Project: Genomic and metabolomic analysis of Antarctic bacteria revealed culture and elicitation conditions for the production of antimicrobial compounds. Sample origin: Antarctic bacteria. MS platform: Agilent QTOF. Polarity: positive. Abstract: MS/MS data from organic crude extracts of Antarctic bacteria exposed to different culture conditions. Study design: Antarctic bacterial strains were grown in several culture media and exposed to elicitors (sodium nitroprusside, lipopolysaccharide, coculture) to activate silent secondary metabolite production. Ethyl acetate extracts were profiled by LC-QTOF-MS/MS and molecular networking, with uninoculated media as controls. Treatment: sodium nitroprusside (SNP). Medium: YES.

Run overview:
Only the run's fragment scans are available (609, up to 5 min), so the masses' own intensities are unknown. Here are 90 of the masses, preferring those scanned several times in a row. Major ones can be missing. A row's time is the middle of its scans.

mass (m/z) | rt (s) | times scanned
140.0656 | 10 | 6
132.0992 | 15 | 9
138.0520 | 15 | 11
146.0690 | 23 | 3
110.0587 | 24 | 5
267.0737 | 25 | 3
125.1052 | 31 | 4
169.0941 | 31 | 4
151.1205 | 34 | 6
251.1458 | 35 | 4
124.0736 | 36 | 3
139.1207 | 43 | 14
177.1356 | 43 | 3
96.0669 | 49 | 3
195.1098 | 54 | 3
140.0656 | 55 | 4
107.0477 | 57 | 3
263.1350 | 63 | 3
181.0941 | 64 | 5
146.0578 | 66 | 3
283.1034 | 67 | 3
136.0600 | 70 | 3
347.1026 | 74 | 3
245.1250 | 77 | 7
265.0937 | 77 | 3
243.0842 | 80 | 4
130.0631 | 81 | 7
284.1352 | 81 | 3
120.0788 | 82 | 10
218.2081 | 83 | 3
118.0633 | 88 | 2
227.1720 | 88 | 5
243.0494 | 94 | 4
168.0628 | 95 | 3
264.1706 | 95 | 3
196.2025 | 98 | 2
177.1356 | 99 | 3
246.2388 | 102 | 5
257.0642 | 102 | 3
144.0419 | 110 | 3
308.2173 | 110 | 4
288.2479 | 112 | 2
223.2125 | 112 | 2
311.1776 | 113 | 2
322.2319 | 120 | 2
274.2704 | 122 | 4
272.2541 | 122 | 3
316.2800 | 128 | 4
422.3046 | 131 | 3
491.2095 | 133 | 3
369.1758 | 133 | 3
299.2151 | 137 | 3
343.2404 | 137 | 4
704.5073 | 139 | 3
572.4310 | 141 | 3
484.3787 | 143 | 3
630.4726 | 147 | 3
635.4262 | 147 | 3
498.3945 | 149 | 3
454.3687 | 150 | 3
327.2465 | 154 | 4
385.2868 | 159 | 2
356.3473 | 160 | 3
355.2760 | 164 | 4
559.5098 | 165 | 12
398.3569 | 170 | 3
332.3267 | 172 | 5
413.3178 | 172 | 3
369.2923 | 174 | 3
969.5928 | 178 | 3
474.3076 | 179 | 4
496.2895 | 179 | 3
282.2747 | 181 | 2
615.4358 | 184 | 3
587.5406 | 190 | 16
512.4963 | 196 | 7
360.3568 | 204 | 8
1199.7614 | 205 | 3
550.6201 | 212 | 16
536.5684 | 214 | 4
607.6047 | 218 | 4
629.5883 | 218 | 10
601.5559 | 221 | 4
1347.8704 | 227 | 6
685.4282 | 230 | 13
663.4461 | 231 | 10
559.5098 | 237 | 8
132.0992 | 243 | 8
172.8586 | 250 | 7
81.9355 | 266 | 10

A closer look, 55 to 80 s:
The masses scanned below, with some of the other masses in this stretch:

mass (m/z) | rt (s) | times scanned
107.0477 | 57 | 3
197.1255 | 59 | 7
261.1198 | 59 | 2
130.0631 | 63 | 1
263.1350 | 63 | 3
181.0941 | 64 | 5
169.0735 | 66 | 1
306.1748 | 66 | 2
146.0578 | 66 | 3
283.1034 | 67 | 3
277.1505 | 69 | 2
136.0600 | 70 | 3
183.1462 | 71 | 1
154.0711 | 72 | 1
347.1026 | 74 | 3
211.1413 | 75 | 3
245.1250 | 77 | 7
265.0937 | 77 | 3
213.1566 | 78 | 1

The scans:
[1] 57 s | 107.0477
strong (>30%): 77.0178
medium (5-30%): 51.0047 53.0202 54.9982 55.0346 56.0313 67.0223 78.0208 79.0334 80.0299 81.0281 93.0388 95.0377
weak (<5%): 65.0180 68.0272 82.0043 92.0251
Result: Ion formula C7H7O+; adduct and structure open. This scan alone may not settle the call. Much of the strong signal is not assigned to this ion.

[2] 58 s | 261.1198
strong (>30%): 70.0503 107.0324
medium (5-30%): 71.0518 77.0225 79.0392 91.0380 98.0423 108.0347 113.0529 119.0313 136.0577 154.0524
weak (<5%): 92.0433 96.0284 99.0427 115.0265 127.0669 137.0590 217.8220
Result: Best ion formula, uncertain: C14H17N2O3+. This scan alone may not settle the call. Much of the strong signal is not assigned to this ion.

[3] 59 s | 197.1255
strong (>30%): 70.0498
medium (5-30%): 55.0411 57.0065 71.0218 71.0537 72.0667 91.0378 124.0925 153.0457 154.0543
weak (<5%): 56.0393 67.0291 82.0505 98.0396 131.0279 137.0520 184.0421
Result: Best ion formula, uncertain: C10H17N2O2+. This scan alone may not settle the call. Much of the strong signal is not assigned to this ion.

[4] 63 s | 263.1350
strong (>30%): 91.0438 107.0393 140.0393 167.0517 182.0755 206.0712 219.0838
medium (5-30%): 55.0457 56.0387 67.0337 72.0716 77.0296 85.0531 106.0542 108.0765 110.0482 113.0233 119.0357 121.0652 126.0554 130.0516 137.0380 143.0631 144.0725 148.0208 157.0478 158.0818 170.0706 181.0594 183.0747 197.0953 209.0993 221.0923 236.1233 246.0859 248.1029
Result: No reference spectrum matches. Formula: undetermined. Neutral losses: HCN to 236.1233. Low-mass fragments fit 113.0233 C5H5O3+.

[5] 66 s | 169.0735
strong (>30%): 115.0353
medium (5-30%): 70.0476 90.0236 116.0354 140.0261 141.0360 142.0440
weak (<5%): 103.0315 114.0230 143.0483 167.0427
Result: Ion formula C11H9N2+; adduct and structure open. This scan alone may not settle the call. Much of the strong signal is not assigned to this ion.

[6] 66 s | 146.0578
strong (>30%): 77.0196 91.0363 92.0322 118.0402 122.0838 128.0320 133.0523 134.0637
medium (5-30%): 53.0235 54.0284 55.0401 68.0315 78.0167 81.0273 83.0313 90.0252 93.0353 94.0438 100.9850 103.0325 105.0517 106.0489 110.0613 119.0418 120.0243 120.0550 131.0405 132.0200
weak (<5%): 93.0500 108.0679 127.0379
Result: Best ion formula, uncertain: C9H8NO+. This scan alone may not settle the call.

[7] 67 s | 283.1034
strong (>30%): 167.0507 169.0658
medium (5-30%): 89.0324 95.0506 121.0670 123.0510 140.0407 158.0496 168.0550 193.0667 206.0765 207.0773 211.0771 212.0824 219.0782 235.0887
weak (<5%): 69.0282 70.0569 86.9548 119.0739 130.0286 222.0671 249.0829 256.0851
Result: Best ion formula, uncertain: C16H15N2O3+. This scan alone may not settle the call.

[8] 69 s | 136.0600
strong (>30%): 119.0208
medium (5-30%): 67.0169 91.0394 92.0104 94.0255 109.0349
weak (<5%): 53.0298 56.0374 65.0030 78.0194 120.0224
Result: Best ion formula, uncertain: C5H6N5+. This scan alone may not settle the call.

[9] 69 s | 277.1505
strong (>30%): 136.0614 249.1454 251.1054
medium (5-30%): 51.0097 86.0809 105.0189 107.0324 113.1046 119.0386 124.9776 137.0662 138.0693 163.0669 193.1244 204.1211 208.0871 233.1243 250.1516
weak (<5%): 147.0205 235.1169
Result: Ion formula C13H22N2NaO3+; adduct and structure open. Confidence 0.92. Likely class: Carboxylic acids and derivatives. Another ion of the same compound would help confirm this.
Peak assignments:
m/z 233.1243 C11H18N2NaO2+ (C2H4O lost)

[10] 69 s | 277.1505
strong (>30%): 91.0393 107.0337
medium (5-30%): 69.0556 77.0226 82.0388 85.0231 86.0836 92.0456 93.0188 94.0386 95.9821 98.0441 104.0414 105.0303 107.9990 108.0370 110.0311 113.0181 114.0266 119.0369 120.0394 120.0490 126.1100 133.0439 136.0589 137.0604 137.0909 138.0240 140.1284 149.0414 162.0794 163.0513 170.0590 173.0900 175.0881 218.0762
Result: Best ion formula, uncertain: C13H22N2NaO3+. Another ion of the same compound would help confirm this. Confidence 0.85.
Peak assignments:
m/z 218.0762 C10H13NNaO3+ (C3H9N lost)
m/z 137.0909 C4H13N2O3+
m/z 137.0604 C8H9O2+
m/z 91.0393 C3H7O3+
m/z 77.0226 C2H5O3+

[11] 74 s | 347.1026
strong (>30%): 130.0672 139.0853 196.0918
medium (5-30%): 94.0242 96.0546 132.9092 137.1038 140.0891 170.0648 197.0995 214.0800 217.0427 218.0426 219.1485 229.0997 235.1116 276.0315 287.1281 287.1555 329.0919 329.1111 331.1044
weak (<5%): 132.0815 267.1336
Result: Best ion formula, uncertain: C20H16ClN4+. This scan alone may not settle the call.

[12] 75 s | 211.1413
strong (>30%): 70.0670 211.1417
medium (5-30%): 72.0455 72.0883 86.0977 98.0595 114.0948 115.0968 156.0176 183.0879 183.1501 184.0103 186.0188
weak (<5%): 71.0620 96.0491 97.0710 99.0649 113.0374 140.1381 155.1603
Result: Best ion formula, uncertain: C11H19N2O2+. Much of the strong signal is not assigned to this ion.

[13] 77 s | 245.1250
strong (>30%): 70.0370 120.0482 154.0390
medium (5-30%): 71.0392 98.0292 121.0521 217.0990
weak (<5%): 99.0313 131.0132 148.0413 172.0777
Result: Best ion formula, uncertain: C14H17N2O2+. This scan alone may not settle the call. Much of the strong signal is not assigned to this ion.

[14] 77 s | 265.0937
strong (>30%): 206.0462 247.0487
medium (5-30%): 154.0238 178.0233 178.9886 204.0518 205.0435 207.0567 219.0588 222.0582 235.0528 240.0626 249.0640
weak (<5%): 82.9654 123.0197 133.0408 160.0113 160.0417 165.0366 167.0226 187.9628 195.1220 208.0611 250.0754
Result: [M+H]+ of C16H12N2O2; best candidate, uncertain: Perlolyrine, OCc1ccc(-c2nccc3c2[nH]c2ccccc23)o1. This scan alone may not settle the call. Confidence 0.59.
Peak assignments:
m/z 249.0640 C15H9N2O2+ (CH4 lost)
m/z 207.0567 C13H7N2O+ (C3H6O lost)
m/z 123.0197 C5H3N2O2+
Candidates for C16H12N2O2 [M+H]+, with the chance of each:
Perlolyrine, OCc1ccc(-c2nccc3c2[nH]c2ccccc23)o1 (0.59)
other (0.41)

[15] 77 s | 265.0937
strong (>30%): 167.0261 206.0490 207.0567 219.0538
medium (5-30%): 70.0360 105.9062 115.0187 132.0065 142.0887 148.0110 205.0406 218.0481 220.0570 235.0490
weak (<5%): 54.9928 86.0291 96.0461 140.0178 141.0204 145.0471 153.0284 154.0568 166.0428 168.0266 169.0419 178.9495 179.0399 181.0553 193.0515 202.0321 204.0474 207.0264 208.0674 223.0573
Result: Best ion formula, uncertain: C16H13N2O2+. This scan alone may not settle the call.

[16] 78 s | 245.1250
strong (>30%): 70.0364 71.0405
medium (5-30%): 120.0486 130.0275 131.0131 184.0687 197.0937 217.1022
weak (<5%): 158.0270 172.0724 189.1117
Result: Best ion formula, uncertain: C14H17N2O2+. This scan alone may not settle the call. Much of the strong signal is not assigned to this ion.

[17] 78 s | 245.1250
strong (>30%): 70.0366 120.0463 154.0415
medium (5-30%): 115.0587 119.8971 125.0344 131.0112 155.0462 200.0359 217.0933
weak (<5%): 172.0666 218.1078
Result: Best ion formula, uncertain: C14H17N2O2+. This scan alone may not settle the call. Much of the strong signal is not assigned to this ion.

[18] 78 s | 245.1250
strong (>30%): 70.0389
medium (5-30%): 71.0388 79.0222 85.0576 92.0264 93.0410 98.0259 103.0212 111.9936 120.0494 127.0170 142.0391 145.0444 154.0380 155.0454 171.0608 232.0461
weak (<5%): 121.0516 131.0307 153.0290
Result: Best ion formula, uncertain: C14H17N2O2+. This scan alone may not settle the call. Much of the strong signal is not assigned to this ion.

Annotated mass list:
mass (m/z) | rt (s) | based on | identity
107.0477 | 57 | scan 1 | probably C7H7O+ (the spectrum may be mixed)
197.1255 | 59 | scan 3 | tentatively C10H17N2O2+ (the spectrum may be mixed)
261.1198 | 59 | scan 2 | tentatively C14H17N2O3+ (the spectrum may be mixed)
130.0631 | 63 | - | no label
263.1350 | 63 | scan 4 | no label
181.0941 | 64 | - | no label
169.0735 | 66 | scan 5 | probably C11H9N2+ (the spectrum may be mixed)
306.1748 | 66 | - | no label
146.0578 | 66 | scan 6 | tentatively C9H8NO+
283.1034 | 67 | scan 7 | tentatively C16H15N2O3+
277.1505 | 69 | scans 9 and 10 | probably C13H22N2NaO3+
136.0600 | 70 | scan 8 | tentatively C5H6N5+
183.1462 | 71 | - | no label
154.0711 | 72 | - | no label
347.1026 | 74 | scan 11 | tentatively C20H16ClN4+
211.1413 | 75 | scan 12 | tentatively C11H19N2O2+ (the spectrum may be mixed)
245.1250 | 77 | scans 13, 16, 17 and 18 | tentatively C14H17N2O2+ (the spectrum may be mixed)
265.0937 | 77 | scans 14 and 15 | tentatively Perlolyrine, C16H12N2O2 [M+H]+
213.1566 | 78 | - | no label